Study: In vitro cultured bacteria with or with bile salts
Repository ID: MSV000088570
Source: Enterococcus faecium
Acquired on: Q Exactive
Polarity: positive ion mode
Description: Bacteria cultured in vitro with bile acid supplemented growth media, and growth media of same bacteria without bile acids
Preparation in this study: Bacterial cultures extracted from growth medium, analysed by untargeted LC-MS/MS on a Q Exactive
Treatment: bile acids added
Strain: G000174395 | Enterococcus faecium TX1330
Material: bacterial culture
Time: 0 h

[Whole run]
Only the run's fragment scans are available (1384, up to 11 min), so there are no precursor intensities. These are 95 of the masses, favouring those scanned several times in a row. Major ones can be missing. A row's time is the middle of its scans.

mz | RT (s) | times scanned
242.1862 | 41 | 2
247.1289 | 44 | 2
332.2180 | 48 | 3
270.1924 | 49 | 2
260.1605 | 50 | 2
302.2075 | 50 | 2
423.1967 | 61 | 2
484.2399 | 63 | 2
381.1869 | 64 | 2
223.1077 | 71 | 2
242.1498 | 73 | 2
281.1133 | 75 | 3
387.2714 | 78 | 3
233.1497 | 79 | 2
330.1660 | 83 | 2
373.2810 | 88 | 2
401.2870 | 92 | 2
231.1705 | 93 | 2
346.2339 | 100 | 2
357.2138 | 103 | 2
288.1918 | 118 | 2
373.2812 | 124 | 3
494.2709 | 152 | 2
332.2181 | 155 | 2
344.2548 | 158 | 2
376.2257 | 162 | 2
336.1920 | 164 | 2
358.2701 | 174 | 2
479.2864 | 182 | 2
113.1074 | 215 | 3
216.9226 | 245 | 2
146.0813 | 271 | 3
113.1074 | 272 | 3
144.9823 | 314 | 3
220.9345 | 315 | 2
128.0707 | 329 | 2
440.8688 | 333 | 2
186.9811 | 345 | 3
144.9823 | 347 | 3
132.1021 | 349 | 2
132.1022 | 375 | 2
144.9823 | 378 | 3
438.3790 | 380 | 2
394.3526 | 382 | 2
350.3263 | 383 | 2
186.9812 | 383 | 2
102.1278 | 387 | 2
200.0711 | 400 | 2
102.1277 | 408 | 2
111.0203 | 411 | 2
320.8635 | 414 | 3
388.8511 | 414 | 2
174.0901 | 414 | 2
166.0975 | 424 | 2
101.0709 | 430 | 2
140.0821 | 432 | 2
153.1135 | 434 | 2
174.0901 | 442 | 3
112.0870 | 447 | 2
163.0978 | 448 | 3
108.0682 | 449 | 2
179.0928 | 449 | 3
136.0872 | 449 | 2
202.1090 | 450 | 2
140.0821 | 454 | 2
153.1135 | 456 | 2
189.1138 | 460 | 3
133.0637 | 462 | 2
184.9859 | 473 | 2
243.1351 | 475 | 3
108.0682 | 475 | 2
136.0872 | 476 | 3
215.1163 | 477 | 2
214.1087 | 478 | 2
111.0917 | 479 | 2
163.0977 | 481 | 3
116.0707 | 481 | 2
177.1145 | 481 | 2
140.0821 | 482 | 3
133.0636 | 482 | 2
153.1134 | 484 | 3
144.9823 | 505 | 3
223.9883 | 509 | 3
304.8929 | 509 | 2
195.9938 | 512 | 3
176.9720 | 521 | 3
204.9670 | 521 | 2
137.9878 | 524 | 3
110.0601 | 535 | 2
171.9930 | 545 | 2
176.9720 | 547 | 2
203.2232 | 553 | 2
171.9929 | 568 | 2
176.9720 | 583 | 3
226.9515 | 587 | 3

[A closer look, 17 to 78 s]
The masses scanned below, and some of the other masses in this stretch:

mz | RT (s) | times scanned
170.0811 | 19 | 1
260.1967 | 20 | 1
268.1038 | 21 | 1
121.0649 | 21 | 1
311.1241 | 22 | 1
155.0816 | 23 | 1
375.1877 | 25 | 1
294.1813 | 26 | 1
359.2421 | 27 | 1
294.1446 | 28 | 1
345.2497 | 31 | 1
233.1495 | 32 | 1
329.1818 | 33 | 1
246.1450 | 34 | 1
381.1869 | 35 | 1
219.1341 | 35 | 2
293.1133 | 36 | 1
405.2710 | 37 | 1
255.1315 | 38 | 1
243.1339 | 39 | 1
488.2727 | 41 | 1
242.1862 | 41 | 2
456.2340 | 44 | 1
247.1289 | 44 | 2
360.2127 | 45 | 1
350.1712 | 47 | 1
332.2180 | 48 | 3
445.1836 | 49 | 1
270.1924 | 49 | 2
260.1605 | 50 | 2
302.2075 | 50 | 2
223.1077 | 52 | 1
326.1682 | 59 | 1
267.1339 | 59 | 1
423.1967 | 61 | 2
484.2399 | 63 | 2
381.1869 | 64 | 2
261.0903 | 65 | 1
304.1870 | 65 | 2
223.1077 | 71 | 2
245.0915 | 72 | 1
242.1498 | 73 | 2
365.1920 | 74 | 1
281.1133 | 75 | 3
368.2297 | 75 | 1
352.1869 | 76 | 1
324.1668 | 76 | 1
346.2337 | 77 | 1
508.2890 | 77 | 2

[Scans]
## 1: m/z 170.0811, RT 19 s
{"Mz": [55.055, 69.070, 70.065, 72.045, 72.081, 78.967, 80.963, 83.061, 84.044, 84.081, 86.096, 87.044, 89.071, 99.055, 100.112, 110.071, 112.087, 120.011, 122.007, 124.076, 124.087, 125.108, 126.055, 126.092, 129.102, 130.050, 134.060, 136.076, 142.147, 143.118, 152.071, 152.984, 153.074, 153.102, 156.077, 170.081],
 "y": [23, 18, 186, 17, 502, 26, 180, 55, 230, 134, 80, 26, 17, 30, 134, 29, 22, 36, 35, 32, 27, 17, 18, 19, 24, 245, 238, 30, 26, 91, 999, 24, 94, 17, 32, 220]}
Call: Ion C8H12NO3+, likely [M+H]+ of C8H11NO3; structure open.
Annotated peaks: m/z 170.081 C8H12NO3+ precursor | m/z 152.071 C8H10NO2+ loss of H2O | m/z 134.060 C8H8NO+ loss of 2 H2O | m/z 130.050 C5H8NO3+ loss of C3H4 | m/z 86.096 C5H12N+ loss of C3O3 | m/z 84.081 C5H10N+ loss of C3H2O3 | m/z 84.044 C4H6NO+ loss of C4H6O2 | m/z 72.081 C4H10N+ loss of C4H2O3 | m/z 70.065 C4H8N+ loss of C4H4O3
Possible structures for C8H11NO3 [M+H]+ (probability): pyridoxine, Cc1ncc(CO)c(CO)c1O, p=35% | other, p=65%

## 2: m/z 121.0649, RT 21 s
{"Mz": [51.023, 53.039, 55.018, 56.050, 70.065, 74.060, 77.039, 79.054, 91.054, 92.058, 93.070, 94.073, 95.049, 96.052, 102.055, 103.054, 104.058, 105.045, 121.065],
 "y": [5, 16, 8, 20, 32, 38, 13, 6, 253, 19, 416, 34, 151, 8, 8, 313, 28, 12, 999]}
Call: The ion is C8H9O+.
Annotated peaks: m/z 121.065 C8H9O+ precursor | m/z 103.054 C8H7+ loss of H2O | m/z 95.049 C6H7O+ loss of C2H2 | m/z 93.070 C7H9+ loss of CO | m/z 91.054 C7H7+ loss of CH2O

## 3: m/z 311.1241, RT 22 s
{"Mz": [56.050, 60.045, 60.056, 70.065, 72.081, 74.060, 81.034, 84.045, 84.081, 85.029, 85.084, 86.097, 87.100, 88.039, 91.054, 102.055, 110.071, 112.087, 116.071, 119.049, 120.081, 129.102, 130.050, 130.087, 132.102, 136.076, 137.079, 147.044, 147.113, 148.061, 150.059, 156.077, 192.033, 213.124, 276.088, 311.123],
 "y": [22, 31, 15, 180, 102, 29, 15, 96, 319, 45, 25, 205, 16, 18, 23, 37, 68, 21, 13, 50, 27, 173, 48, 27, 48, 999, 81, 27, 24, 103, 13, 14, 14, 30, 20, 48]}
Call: Ion C14H19N2O6+, likely [M+H]+ of C14H18N2O6; structure open. Class: Carboxylic acids and derivatives.
Annotated peaks: m/z 311.123 C14H19N2O6+ precursor | m/z 148.061 C5H10NO4+ loss of C9H9NO2 | m/z 136.076 C8H10NO+ loss of C6H9NO5 | m/z 132.102 C6H14NO2+ loss of C8H5NO4 | m/z 130.050 C5H8NO3+ loss of C9H11NO3 | m/z 129.102 C6H13N2O+ loss of C8H6O5 | m/z 119.049 C8H7O+ loss of C6H12N2O5 | m/z 86.097 C5H12N+ | m/z 85.029 C4H5O2+ | m/z 84.081 C5H10N+ | m/z 84.045 C4H6NO+ | m/z 72.081 C4H10N+ | m/z 70.065 C4H8N+
Possible structures for C14H18N2O6 [M+H]+ (probability): tyrosylglutamic acid, NC(Cc1ccc(O)cc1)C(=O)NC(CCC(=O)O)C(=O)O, p=49% | other, p=51%

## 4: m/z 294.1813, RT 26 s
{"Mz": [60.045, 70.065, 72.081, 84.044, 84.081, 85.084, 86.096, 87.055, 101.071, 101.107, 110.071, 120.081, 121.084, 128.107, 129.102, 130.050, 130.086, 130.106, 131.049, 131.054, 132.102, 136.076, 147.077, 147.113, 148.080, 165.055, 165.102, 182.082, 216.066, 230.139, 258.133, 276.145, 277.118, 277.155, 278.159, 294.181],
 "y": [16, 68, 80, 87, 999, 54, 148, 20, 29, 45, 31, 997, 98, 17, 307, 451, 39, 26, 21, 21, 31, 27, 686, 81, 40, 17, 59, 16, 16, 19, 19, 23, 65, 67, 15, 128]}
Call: Ion C15H24N3O3+, likely [M+H]+ of C15H23N3O3; structure open. Class: Carboxylic acids and derivatives.
Annotated peaks: m/z 294.181 C15H24N3O3+ precursor | m/z 277.155 C15H21N2O3+ loss of NH3 | m/z 165.102 C9H13N2O+ loss of C6H11NO2 | m/z 147.113 C6H15N2O2+ loss of C9H9NO | m/z 147.077 C5H11N2O3+ loss of C10H13N | m/z 130.050 C5H8NO3+ loss of C10H16N2 | m/z 129.102 C6H13N2O+ loss of C9H11NO2 | m/z 120.081 C8H10N+ loss of C7H14N2O3 | m/z 101.107 C5H13N2+ loss of C10H11NO3 | m/z 86.096 C5H12N+ | m/z 84.081 C5H10N+ | m/z 84.044 C4H6NO+ | m/z 72.081 C4H10N+ | m/z 70.065 C4H8N+
Possible structures for C15H23N3O3 [M+H]+ (probability): Lysylphenylalanine, NCCCCC(N)C(=O)NC(Cc1ccccc1)C(=O)O, p=47% | phenylalanyllysine, NCCCCC(NC(=O)C(N)Cc1ccccc1)C(=O)O, p=11% | other, p=42%

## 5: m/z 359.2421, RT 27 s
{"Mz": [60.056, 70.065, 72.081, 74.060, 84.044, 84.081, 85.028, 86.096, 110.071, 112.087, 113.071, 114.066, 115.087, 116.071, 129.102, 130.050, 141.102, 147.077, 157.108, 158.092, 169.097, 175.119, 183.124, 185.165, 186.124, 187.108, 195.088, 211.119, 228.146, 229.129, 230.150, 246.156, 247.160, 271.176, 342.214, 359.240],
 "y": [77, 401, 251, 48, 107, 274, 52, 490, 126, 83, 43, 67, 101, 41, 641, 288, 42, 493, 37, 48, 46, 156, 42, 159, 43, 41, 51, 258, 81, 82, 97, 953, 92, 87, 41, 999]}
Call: Ion C15H31N6O4+, likely [M+H]+ of C15H30N6O4; structure open. Class: Polypeptides.
Annotated peaks: m/z 359.240 C15H31N6O4+ precursor | m/z 342.214 C15H28N5O4+ loss of NH3 | m/z 271.176 C12H23N4O3+ loss of C3H8N2O | m/z 246.156 C9H20N5O3+ loss of C6H11NO | m/z 230.150 C10H20N3O3+ loss of C5H11N3O | m/z 229.129 C9H17N4O3+ loss of C6H14N2O | m/z 228.146 C9H18N5O2+ loss of C6H13NO2 | m/z 211.119 C9H15N4O2+ loss of C6H16N2O2 | m/z 195.088 C8H11N4O2+ | m/z 187.108 C8H15N2O3+ loss of C7H16N4O | m/z 186.124 C8H16N3O2+ loss of C7H15N3O2 | m/z 185.165 C10H21N2O+ loss of C5H10N4O3 | m/z 183.124 C8H15N4O+ loss of C7H16N2O3 | m/z 175.119 C6H15N4O2+ loss of C9H16N2O2 | m/z 169.097 C8H13N2O2+ loss of C7H18N4O2 | m/z 158.092 C6H12N3O2+ | m/z 147.077 C5H11N2O3+ | m/z 141.102 C7H13N2O+ | m/z 130.050 C5H8NO3+ | m/z 129.102 C6H13N2O+ | m/z 116.071 C5H10NO2+ | m/z 115.087 C5H11N2O+ | m/z 114.066 C4H8N3O+ | m/z 113.071 C5H9N2O+ | m/z 112.087 C5H10N3+ | m/z 110.071 C5H8N3+ | m/z 86.096 C5H12N+ | m/z 85.028 C4H5O2+ | m/z 84.081 C5H10N+ | m/z 84.044 C4H6NO+ | m/z 74.060 C3H8NO+ | m/z 72.081 C4H10N+ | m/z 70.065 C4H8N+

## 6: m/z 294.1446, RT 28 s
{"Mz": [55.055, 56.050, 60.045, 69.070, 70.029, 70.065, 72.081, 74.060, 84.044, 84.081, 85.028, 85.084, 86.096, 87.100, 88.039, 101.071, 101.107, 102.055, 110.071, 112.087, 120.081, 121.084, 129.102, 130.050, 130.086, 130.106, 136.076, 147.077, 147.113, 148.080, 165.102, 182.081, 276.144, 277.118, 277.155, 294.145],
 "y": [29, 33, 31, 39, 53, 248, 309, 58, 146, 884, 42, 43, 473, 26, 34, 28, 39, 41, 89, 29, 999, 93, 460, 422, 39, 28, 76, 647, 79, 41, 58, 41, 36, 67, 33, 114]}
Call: Formula C14H19N3O4, ion [M+H]+. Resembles Phe-Gln (NC(=O)CCC(NC(=O)C(N)Cc1ccccc1)C(=O)O) but not peak for peak; possibly an isomer. (Organic acids and derivatives > Carboxylic acids and derivatives).
Annotated peaks: m/z 294.145 C14H20N3O4+ precursor | m/z 277.118 C14H17N2O4+ loss of NH3 | m/z 165.102 C9H13N2O+ loss of C5H7NO3 | m/z 147.113 C6H15N2O2+ loss of C8H5NO2 | m/z 147.077 C5H11N2O3+ loss of C9H9NO | m/z 130.086 C6H12NO2+ loss of C8H8N2O2 | m/z 130.050 C5H8NO3+ loss of C9H12N2O | m/z 129.102 C6H13N2O+ loss of C8H7NO3 | m/z 120.081 C8H10N+ loss of C6H10N2O4 | m/z 101.107 C5H13N2+ loss of C9H7NO4 | m/z 101.071 C4H9N2O+ loss of C10H11NO3 | m/z 86.096 C5H12N+ | m/z 84.081 C5H10N+ | m/z 84.044 C4H6NO+

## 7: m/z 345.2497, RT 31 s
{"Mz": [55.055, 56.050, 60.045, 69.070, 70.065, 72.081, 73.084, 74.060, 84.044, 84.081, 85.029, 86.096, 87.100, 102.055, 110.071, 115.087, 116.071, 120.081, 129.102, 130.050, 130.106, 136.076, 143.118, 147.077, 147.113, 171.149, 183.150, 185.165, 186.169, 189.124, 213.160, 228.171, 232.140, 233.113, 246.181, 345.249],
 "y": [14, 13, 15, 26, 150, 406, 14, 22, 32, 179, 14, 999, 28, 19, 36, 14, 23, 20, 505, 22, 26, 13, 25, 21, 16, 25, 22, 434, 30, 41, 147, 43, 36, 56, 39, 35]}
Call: Ion C16H33N4O4+, likely [M+H]+ of C16H32N4O4; structure open. Class: Polypeptides.
Annotated peaks: m/z 345.249 C16H33N4O4+ precursor | m/z 228.171 C11H22N3O2+ loss of C5H11NO2 | m/z 213.160 C11H21N2O2+ loss of C5H12N2O2 | m/z 189.124 C8H17N2O3+ loss of C8H16N2O | m/z 185.165 C10H21N2O+ loss of C6H12N2O3 | m/z 129.102 C6H13N2O+ | m/z 86.096 C5H12N+ | m/z 84.081 C5H10N+ | m/z 72.081 C4H10N+ | m/z 70.065 C4H8N+

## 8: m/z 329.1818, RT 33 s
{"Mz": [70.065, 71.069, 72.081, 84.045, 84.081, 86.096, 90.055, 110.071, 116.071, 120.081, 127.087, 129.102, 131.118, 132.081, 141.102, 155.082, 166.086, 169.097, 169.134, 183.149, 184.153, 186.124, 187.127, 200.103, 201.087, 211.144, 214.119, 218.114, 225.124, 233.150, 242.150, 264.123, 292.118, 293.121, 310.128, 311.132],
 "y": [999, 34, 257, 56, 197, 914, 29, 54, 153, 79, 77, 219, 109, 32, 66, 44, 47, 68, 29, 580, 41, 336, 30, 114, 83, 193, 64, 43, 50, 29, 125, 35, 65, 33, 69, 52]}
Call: Ion C14H25N4O5+, likely [M+H]+ of C14H24N4O5; structure open.
Annotated peaks: m/z 242.150 C11H20N3O3+ loss of C3H5NO2 | m/z 225.124 C11H17N2O3+ loss of C3H8N2O2 | m/z 218.114 C8H16N3O4+ loss of C6H9NO | m/z 214.119 C9H16N3O3+ loss of C5H9NO2 | m/z 211.144 C11H19N2O2+ loss of C3H6N2O3 | m/z 201.087 C8H13N2O4+ loss of C6H12N2O | m/z 200.103 C8H14N3O3+ loss of C6H11NO2 | m/z 186.124 C8H16N3O2+ loss of C6H9NO3 | m/z 183.149 C10H19N2O+ loss of C4H6N2O4 | m/z 169.097 C8H13N2O2+ loss of C6H12N2O3 | m/z 166.086 C9H12NO2+ loss of C5H13N3O3 | m/z 155.082 C7H11N2O2+ loss of C7H14N2O3 | m/z 141.102 C7H13N2O+ loss of C7H12N2O4 | m/z 131.118 C6H15N2O+ loss of C8H10N2O4 | m/z 129.102 C6H13N2O+ | m/z 127.087 C6H11N2O+ | m/z 120.081 C8H10N+ | m/z 116.071 C5H10NO2+ | m/z 110.071 C5H8N3+ | m/z 86.096 C5H12N+ | m/z 84.081 C5H10N+ | m/z 84.045 C4H6NO+ | m/z 72.081 C4H10N+ | m/z 70.065 C4H8N+
Possible structures for C14H24N4O5 [M+H]+ (probability): Asn-Val-Pro, CC(C)C(NC(=O)C(N)CC(N)=O)C(=O)N1CCCC1C(=O)O, p=48% | other, p=52%

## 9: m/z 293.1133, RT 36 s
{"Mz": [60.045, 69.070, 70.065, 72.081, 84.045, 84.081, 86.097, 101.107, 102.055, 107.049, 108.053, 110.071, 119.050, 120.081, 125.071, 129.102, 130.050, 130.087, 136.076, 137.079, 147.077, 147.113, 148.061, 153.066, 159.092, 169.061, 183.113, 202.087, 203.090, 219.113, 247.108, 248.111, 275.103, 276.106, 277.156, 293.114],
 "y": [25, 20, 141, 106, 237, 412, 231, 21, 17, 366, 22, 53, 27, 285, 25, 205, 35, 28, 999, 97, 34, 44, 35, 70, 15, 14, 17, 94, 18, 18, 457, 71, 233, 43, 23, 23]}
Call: Ion C14H17N2O5+, likely [M+H]+ of C14H16N2O5; structure open. Class: Carboxylic acids and derivatives.
Annotated peaks: m/z 293.114 C14H17N2O5+ precursor | m/z 275.103 C14H15N2O4+ loss of H2O | m/z 247.108 C13H15N2O3+ loss of CH2O2 | m/z 202.087 C12H12NO2+ loss of C2H5NO3 | m/z 153.066 C7H9N2O2+ loss of C7H8O3 | m/z 136.076 C8H10NO+ loss of C6H7NO4 | m/z 129.102 C6H13N2O+ loss of C8H4O4 | m/z 120.081 C8H10N+ loss of C6H7NO5 | m/z 107.049 C7H7O+ loss of C7H10N2O4 | m/z 86.097 C5H12N+ | m/z 84.081 C5H10N+ | m/z 84.045 C4H6NO+ | m/z 72.081 C4H10N+ | m/z 70.065 C4H8N+
Possible structures for C14H16N2O5 [M+H]+ (probability): O=C(O)CCC1NC(=O)C(Cc2ccc(O)cc2)NC1=O (in silico), p=14% | other, p=86%

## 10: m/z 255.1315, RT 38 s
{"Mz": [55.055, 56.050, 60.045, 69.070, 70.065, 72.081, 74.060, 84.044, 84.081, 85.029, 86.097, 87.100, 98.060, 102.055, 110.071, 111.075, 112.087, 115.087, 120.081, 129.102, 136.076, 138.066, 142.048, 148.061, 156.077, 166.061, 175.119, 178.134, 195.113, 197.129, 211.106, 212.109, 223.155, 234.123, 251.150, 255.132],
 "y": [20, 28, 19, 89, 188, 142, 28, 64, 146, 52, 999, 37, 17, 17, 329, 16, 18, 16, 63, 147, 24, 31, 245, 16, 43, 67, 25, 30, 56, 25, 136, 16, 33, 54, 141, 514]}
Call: Ion C10H20N2NaO4+, likely [M+Na]+ of C10H20N2O4; structure open. Class: Carboxylic acids and derivatives. This ion alone may not settle the call.
Annotated peaks: m/z 255.132 C10H20N2NaO4+ precursor | m/z 211.106 C8H16N2NaO3+ loss of C2H4O | m/z 195.113 C10H15N2O2+ | m/z 142.048 C4H9NNaO3+ loss of C6H11NO | m/z 129.102 C6H13N2O+ loss of C4H7NaO3 | m/z 120.081 C8H10N+ | m/z 86.097 C5H12N+ loss of C5H8NNaO4 | m/z 85.029 C4H5O2+ loss of C6H15N2NaO2 | m/z 84.081 C5H10N+ loss of C5H10NNaO4 | m/z 84.044 C4H6NO+ loss of C6H14NNaO3 | m/z 72.081 C4H10N+ loss of C6H10NNaO4 | m/z 70.065 C4H8N+ loss of C6H12NNaO4 | m/z 69.070 C5H9+ loss of C5H11N2NaO4

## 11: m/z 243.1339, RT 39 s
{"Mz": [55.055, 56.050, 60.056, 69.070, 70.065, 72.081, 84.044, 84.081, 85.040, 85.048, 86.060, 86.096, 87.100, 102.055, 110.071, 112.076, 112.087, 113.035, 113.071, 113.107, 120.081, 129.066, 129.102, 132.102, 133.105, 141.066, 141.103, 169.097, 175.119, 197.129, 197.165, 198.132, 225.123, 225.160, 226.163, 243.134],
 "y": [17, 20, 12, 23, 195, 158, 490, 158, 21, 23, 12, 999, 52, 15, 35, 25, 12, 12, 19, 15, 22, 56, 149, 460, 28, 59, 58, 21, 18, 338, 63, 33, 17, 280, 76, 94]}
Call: The ion is C11H19N2O4+. Class: Carboxylic acids and derivatives.
Annotated peaks: m/z 243.134 C11H19N2O4+ precursor | m/z 197.129 C10H17N2O2+ loss of CH2O2 | m/z 141.103 C7H13N2O+ loss of C4H6O3 | m/z 141.066 C6H9N2O2+ loss of C5H10O2 | m/z 132.102 C6H14NO2+ loss of C5H5NO2 | m/z 129.102 C6H13N2O+ loss of C5H6O3 | m/z 129.066 C5H9N2O2+ loss of C6H10O2 | m/z 86.096 C5H12N+ loss of C6H7NO4 | m/z 84.081 C5H10N+ loss of C6H9NO4 | m/z 84.044 C4H6NO+ loss of C7H13NO3 | m/z 72.081 C4H10N+ loss of C7H9NO4 | m/z 70.065 C4H8N+ loss of C7H11NO4

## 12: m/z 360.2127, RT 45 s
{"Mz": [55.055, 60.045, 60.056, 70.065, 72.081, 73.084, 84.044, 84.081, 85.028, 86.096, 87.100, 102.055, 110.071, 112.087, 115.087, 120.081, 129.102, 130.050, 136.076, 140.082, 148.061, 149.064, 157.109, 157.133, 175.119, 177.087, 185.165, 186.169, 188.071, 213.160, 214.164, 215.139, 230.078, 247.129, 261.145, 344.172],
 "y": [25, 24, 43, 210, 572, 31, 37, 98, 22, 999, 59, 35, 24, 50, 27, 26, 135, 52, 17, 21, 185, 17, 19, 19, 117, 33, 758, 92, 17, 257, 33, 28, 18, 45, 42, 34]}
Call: Ion C16H30N3O6+, likely [M+H]+ of C16H29N3O6; structure open. Class: Polypeptides.
Annotated peaks: m/z 261.145 C11H21N2O5+ loss of C5H9NO | m/z 247.129 C10H19N2O5+ loss of C6H11NO | m/z 213.160 C11H21N2O2+ loss of C5H9NO4 | m/z 185.165 C10H21N2O+ loss of C6H9NO5 | m/z 148.061 C5H10NO4+ | m/z 130.050 C5H8NO3+ | m/z 129.102 C6H13N2O+ | m/z 112.087 C5H10N3+ | m/z 86.096 C5H12N+ | m/z 84.081 C5H10N+ | m/z 72.081 C4H10N+ | m/z 70.065 C4H8N+
Possible structures for C16H29N3O6 [M+H]+ (probability): Ile-Val-Glu, CCC(C)C(N)C(=O)NC(C(=O)NC(CCC(=O)O)C(=O)O)C(C)C, p=48% | Leu-Val-Glu, CC(C)CC(N)C(=O)NC(C(=O)NC(CCC(=O)O)C(=O)O)C(C)C, p=6% | Val-Ile-Glu, CCC(C)C(NC(=O)C(N)C(C)C)C(=O)NC(CCC(=O)O)C(=O)O, p=4% | other, p=42%

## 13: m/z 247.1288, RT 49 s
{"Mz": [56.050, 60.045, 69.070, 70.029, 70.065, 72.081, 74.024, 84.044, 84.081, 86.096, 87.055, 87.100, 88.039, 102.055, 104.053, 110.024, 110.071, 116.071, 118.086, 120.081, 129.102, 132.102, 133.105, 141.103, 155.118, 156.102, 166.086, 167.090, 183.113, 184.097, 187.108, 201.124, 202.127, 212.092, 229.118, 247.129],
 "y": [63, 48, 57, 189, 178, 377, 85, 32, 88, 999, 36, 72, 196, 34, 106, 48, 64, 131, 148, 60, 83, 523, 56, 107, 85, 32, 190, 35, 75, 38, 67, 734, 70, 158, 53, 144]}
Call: Ion C10H19N2O5+, likely [M+H]+ of C10H18N2O5; structure open.
Annotated peaks: m/z 247.129 C10H19N2O5+ precursor | m/z 229.118 C10H17N2O4+ loss of H2O | m/z 212.092 C10H14NO4+ loss of H2O + NH3 | m/z 201.124 C9H17N2O3+ loss of CH2O2 | m/z 187.108 C8H15N2O3+ loss of C2H4O2 | m/z 183.113 C9H15N2O2+ loss of CH2O2 + H2O | m/z 166.086 C9H12NO2+ | m/z 155.118 C8H15N2O+ loss of C2H4O4 | m/z 141.103 C7H13N2O+ loss of C3H6O4 | m/z 132.102 C6H14NO2+ loss of C4H5NO3 | m/z 129.102 C6H13N2O+ loss of C4H6O4 | m/z 120.081 C8H10N+ | m/z 118.086 C5H12NO2+ loss of C5H7NO3 | m/z 116.071 C5H10NO2+ loss of C5H9NO3 | m/z 110.024 C5H4NO2+ | m/z 88.039 C3H6NO2+ loss of C7H13NO3 | m/z 86.096 C5H12N+ loss of C5H7NO5 | m/z 84.081 C5H10N+ loss of C5H9NO5 | m/z 74.024 C2H4NO2+ loss of C8H15NO3 | m/z 72.081 C4H10N+ loss of C6H9NO5 | m/z 70.065 C4H8N+ loss of C6H11NO5 | m/z 70.029 C3H4NO+ loss of C7H15NO4 | m/z 69.070 C5H9+ loss of C5H10N2O5 | m/z 60.045 C2H6NO+ loss of C8H13NO4 | m/z 56.050 C3H6N+ loss of C7H13NO5
Possible structures for C10H18N2O5 [M+H]+ (probability): beta-Aspartylleucine, CC(C)CC(NC(=O)CC(N)C(=O)O)C(=O)O, p=43% | Asp-Ile, CCC(C)C(NC(=O)C(N)CC(=O)O)C(=O)O, p=3% | other, p=54%

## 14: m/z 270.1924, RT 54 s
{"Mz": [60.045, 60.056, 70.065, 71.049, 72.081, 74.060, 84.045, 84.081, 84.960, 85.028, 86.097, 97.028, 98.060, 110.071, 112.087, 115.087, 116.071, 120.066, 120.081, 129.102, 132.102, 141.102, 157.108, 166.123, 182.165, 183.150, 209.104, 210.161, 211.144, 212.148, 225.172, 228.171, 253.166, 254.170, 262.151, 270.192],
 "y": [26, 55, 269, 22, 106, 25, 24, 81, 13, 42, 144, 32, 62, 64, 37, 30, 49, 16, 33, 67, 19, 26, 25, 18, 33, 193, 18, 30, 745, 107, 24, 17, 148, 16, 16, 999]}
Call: Ion C12H24N5O2+, likely [M+H]+ of C12H23N5O2; structure open. Class: Carboxylic acids and derivatives.
Annotated peaks: m/z 270.192 C12H24N5O2+ precursor | m/z 253.166 C12H21N4O2+ loss of NH3 | m/z 211.144 C11H19N2O2+ loss of CH5N3 | m/z 210.161 C11H20N3O+ loss of CH4N2O | m/z 183.150 C10H19N2O+ loss of C2H5N3O | m/z 182.165 C10H20N3+ loss of C2H4N2O2 | m/z 129.102 C6H13N2O+ loss of C6H11N3O | m/z 120.081 C8H10N+ loss of C4H14N4O2 | m/z 116.071 C5H10NO2+ loss of C7H14N4 | m/z 115.087 C5H11N2O+ loss of C7H13N3O | m/z 112.087 C5H10N3+ loss of C7H14N2O2 | m/z 110.071 C5H8N3+ loss of C7H16N2O2 | m/z 98.060 C5H8NO+ loss of C7H16N4O | m/z 97.028 C5H5O2+ loss of C7H19N5 | m/z 86.097 C5H12N+ loss of C7H12N4O2 | m/z 85.028 C4H5O2+ loss of C8H19N5 | m/z 84.081 C5H10N+ loss of C7H14N4O2 | m/z 72.081 C4H10N+ loss of C8H14N4O2 | m/z 70.065 C4H8N+
Possible structures for C12H23N5O2 [M+H]+ (probability): cyclo(L-Leu-Arg), CC(C)CC1NC(=O)C(CCCNC(=N)N)NC1=O, p=36% | CCC(C)C1NC(=O)C(CCCNC(=N)N)NC1=O (in silico), p=8% | other, p=56%

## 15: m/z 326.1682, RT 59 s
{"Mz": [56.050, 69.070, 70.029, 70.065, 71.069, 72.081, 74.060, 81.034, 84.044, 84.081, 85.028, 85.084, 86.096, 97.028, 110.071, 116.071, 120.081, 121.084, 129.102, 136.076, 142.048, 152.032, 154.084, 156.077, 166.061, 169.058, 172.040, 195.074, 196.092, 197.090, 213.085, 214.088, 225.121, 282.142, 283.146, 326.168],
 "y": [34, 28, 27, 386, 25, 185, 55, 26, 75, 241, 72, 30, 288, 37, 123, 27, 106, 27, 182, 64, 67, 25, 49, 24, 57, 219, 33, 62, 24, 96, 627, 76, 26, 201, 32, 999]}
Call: Ion C13H25N3NaO5+, likely [M+Na]+ of C13H25N3O5; structure open.
Annotated peaks: m/z 326.168 C13H25N3NaO5+ precursor | m/z 282.142 C11H21N3NaO4+ loss of C2H4O | m/z 225.121 C9H18N2NaO3+ loss of C4H7NO2 | m/z 213.085 C7H14N2NaO4+ loss of C6H11NO | m/z 197.090 C7H14N2NaO3+ loss of C6H11NO2 | m/z 195.074 C7H12N2NaO3+ loss of C6H13NO2 | m/z 172.040 C10H6NO2+ | m/z 169.058 C5H10N2NaO3+ loss of C8H15NO2 | m/z 166.061 C7H8N3O2+ | m/z 154.084 C6H13NNaO2+ loss of C7H12N2O3 | m/z 152.032 C5H7NNaO3+ loss of C8H18N2O2 | m/z 142.048 C4H9NNaO3+ loss of C9H16N2O2 | m/z 136.076 C8H10NO+ | m/z 129.102 C6H13N2O+ loss of C7H12NNaO4 | m/z 120.081 C8H10N+ | m/z 116.071 C5H10NO2+ | m/z 110.071 C5H8N3+ | m/z 97.028 C5H5O2+ | m/z 86.096 C5H12N+ | m/z 85.028 C4H5O2+ | m/z 84.081 C5H10N+ | m/z 84.044 C4H6NO+ | m/z 81.034 C5H5O+ | m/z 74.060 C3H8NO+ | m/z 72.081 C4H10N+ | m/z 70.065 C4H8N+ | m/z 70.029 C3H4NO+ | m/z 69.070 C5H9+ | m/z 56.050 C3H6N+

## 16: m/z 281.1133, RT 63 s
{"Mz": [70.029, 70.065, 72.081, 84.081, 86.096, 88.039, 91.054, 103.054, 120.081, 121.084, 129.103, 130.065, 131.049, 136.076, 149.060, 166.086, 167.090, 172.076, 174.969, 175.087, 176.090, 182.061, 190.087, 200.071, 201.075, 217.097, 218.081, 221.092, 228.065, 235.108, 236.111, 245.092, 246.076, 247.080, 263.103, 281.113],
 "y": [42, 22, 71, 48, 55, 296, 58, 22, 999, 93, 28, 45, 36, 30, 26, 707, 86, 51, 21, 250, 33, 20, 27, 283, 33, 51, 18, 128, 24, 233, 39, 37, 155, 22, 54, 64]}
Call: Asp-Phe, C13H16N2O5, [M+H]+, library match (level 2). SMILES NC(CC(=O)O)C(O)=NC(Cc1ccccc1)C(=O)O. Compound class: Carboxylic acids and derivatives.
Annotated peaks: m/z 281.113 C13H17N2O5+ precursor | m/z 263.103 C13H15N2O4+ loss of H2O | m/z 246.076 C13H12NO4+ loss of H2O + NH3 | m/z 245.092 C13H13N2O3+ loss of 2 H2O | m/z 235.108 C12H15N2O3+ loss of CH2O2 | m/z 228.065 C13H10NO3+ loss of 2 H2O + NH3 | m/z 221.092 C11H13N2O3+ from *C(N)C(O)=NC(Cc1ccccc1)C(=O)O | m/z 218.081 C12H12NO3+ loss of CH5NO2 | m/z 217.097 C12H13N2O2+ loss of CH2O2 + H2O | m/z 200.071 C12H10NO2+ | m/z 190.087 C11H12NO2+ loss of C2H5NO3 | m/z 182.061 C12H8NO+ | m/z 175.087 C10H11N2O+ loss of C3H6O4 | m/z 172.076 C11H10NO+ loss of C2H7NO4 | m/z 166.086 C9H12NO2+ loss of C4H5NO3 | m/z 149.060 C9H9O2+ from *C(Cc1ccccc1)C(=O)O | m/z 131.049 C9H7O+ loss of C4H10N2O4 | m/z 130.065 C9H8N+ loss of C4H9NO5 | m/z 120.081 C8H10N+ phenylalanine immonium | m/z 103.054 C8H7+ loss of C5H10N2O5 | m/z 91.054 C7H7+ benzyl/tropylium | m/z 88.039 C3H6NO2+ loss of C10H11NO3 | m/z 70.029 C3H4NO+

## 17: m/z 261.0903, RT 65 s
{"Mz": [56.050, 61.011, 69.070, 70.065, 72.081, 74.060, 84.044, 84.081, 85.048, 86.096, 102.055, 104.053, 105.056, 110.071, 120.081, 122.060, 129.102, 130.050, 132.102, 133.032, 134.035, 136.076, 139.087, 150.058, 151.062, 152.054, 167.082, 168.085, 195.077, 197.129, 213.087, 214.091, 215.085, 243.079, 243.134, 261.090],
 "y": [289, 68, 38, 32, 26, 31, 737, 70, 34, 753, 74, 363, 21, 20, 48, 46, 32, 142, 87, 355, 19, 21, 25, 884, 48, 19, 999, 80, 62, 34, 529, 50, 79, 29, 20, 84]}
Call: Ion C10H17N2O4S+, likely [M+H]+ of C10H16N2O4S; structure open. Class: Carboxylic acids and derivatives.
Annotated peaks: m/z 261.090 C10H17N2O4S+ precursor | m/z 215.085 C9H15N2O2S+ loss of CH2O2 | m/z 213.087 C9H13N2O4+ loss of CH4S | m/z 195.077 C9H11N2O3+ | m/z 167.082 C8H11N2O2+ loss of C2H6O2S | m/z 150.058 C5H12NO2S+ loss of C5H5NO2 | m/z 133.032 C5H9O2S+ loss of C5H8N2O2 | m/z 132.102 C6H14NO2+ loss of C4H3NO2S | m/z 130.050 C5H8NO3+ loss of C5H9NOS | m/z 122.060 C7H8NO+ loss of C3H9NO3S | m/z 120.081 C8H10N+ loss of C2H7NO4S | m/z 104.053 C4H10NS+ loss of C6H7NO4 | m/z 102.055 C4H8NO2+ loss of C6H9NO2S | m/z 86.096 C5H12N+ loss of C5H5NO4S | m/z 84.081 C5H10N+ loss of C5H7NO4S | m/z 84.044 C4H6NO+ loss of C6H11NO3S | m/z 61.011 C2H5S+ | m/z 56.050 C3H6N+

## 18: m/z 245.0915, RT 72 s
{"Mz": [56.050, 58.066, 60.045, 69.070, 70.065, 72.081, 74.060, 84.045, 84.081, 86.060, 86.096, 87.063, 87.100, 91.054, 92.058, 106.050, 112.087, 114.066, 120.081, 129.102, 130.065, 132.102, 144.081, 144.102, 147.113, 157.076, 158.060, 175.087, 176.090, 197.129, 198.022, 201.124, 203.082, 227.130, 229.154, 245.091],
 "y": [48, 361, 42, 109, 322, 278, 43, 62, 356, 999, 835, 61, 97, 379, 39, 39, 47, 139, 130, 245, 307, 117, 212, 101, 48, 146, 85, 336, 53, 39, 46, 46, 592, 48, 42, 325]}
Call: Comes out with scan 16, and together they fit one molecule, C13H16N2O5, as [M+H]+ there and [M+H-2H2O]+ here. The ion is then C13H13N2O3+.
Annotated peaks: m/z 245.091 C13H13N2O3+ precursor | m/z 203.082 C11H11N2O2+ loss of C2H2O | m/z 175.087 C10H11N2O+ loss of C3H2O2 | m/z 158.060 C10H8NO+ loss of C3H5NO2 | m/z 157.076 C10H9N2+ loss of C3H4O3 | m/z 144.081 C10H10N+ loss of C3H3NO3 | m/z 130.065 C9H8N+ loss of C4H5NO3 | m/z 120.081 C8H10N+ loss of C5H3NO3 | m/z 91.054 C7H7+ loss of C6H6N2O3 | m/z 86.060 C4H8NO+ loss of C9H5NO2 | m/z 84.045 C4H6NO+ loss of C9H7NO2 | m/z 74.060 C3H8NO+ loss of C10H5NO2 | m/z 70.065 C4H8N+ loss of C9H5NO3 | m/z 69.070 C5H9+ loss of C8H4N2O3 | m/z 60.045 C2H6NO+ loss of C11H7NO2 | m/z 58.066 C3H8N+ loss of C10H5NO3 | m/z 56.050 C3H6N+ loss of C10H7NO3

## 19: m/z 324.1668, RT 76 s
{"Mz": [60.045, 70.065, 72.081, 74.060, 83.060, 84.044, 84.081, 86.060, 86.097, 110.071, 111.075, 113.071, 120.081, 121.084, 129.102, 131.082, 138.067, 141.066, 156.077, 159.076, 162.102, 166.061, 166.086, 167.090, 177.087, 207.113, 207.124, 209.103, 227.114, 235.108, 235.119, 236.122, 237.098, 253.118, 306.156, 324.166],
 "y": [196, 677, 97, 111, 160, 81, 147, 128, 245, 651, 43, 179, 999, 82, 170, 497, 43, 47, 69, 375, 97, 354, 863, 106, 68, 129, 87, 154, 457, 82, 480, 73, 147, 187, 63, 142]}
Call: Ion C14H22N5O4+, likely [M+H]+ of C14H21N5O4; structure open.
Annotated peaks: m/z 324.166 C14H22N5O4+ precursor | m/z 306.156 C14H20N5O3+ loss of H2O | m/z 253.118 C12H17N2O4+ loss of C2H5N3 | m/z 237.098 C10H13N4O3+ loss of C4H9NO | m/z 235.119 C11H15N4O2+ loss of C3H7NO2 | m/z 235.108 C12H15N2O3+ loss of C2H7N3O | m/z 227.114 C9H15N4O3+ loss of C5H7NO | m/z 209.103 C9H13N4O2+ loss of C5H9NO2 | m/z 207.124 C10H15N4O+ loss of C4H7NO3 | m/z 207.113 C11H15N2O2+ loss of C3H7N3O2 | m/z 177.087 C6H13N2O4+ loss of C8H9N3 | m/z 166.086 C9H12NO2+ loss of C5H10N4O2 | m/z 166.061 C7H8N3O2+ loss of C7H14N2O2 | m/z 162.102 C9H12N3+ loss of C5H10N2O4 | m/z 159.076 C6H11N2O3+ loss of C8H11N3O | m/z 156.077 C6H10N3O2+ loss of C8H12N2O2 | m/z 141.066 C6H9N2O2+ loss of C8H13N3O2 | m/z 138.067 C6H8N3O+ loss of C8H14N2O3 | m/z 131.082 C5H11N2O2+ loss of C9H11N3O2 | m/z 129.102 C6H13N2O+ loss of C8H9N3O3 | m/z 120.081 C8H10N+ | m/z 113.071 C5H9N2O+ | m/z 110.071 C5H8N3+ | m/z 86.097 C5H12N+ | m/z 86.060 C4H8NO+ | m/z 84.081 C5H10N+ | m/z 84.044 C4H6NO+ | m/z 83.060 C4H7N2+ | m/z 74.060 C3H8NO+ | m/z 72.081 C4H10N+ | m/z 70.065 C4H8N+ | m/z 60.045 C2H6NO+
Possible structures for C14H21N5O4 [M+H]+ (probability): CC(NC(=O)C(Cc1cnc[nH]1)NC(=O)C1CCCN1)C(=O)O, p=6% | CC(NC(=O)C1CCCN1C(=O)C(N)Cc1cnc[nH]1)C(=O)O, p=5% | other, p=89%

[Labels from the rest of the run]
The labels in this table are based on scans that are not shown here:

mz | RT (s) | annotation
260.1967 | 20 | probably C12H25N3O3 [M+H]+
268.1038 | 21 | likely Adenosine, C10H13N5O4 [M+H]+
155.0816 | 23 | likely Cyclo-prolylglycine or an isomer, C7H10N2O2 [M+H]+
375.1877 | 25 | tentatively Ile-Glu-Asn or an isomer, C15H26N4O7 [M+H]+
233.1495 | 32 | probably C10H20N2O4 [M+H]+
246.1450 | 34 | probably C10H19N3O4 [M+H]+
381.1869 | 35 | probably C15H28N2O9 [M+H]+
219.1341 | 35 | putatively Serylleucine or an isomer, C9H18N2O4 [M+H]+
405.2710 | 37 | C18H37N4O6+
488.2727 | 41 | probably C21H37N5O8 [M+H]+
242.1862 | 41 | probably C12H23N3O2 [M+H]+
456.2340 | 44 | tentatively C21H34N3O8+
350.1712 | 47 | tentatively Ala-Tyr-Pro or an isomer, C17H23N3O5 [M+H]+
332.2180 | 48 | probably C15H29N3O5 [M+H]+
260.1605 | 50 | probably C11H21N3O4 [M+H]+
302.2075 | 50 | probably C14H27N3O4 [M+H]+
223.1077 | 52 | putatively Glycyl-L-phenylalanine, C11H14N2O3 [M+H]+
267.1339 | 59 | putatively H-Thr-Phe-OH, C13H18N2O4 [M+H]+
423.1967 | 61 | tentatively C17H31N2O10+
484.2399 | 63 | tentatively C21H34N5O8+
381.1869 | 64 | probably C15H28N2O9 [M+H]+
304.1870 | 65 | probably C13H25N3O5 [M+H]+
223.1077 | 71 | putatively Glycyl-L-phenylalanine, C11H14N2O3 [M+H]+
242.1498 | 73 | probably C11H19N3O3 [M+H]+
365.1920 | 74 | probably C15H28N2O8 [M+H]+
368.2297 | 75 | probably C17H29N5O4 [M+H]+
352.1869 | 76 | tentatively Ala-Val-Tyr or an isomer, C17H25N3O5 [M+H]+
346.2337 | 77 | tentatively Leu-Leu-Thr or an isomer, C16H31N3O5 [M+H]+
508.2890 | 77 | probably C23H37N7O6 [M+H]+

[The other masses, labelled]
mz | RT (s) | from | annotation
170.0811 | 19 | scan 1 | probably C8H11NO3 [M+H]+
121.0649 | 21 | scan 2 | C8H9O+
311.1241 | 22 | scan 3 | probably C14H18N2O6 [M+H]+
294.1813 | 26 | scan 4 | probably C15H23N3O3 [M+H]+
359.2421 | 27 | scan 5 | probably C15H30N6O4 [M+H]+
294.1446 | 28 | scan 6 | tentatively Phe-Gln or an isomer, C14H19N3O4 [M+H]+
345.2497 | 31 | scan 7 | probably C16H32N4O4 [M+H]+
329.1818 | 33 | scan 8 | probably C14H24N4O5 [M+H]+
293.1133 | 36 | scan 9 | probably C14H16N2O5 [M+H]+
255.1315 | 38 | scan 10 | probably C10H20N2O4 [M+Na]+
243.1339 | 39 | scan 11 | C11H19N2O4+
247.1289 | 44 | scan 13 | probably C10H18N2O5 [M+H]+
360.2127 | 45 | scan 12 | probably C16H29N3O6 [M+H]+
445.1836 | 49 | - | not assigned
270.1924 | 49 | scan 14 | probably C12H23N5O2 [M+H]+
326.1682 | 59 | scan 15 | probably C13H25N3O5 [M+Na]+
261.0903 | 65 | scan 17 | probably C10H16N2O4S [M+H]+
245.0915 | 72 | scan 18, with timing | probably [M+H-2H2O]+ of the molecule that gives 281.1133 (putatively Asp-Phe)
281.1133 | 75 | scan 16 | putatively Asp-Phe, C13H16N2O5 [M+H]+
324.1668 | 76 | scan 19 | probably C14H21N5O4 [M+H]+

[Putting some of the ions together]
- At 75 s, 2 masses probably come from one molecule, putatively Asp-Phe (C13H16N2O5): 281.1133 [M+H]+ and 245.0915 [M+H-2H2O]+.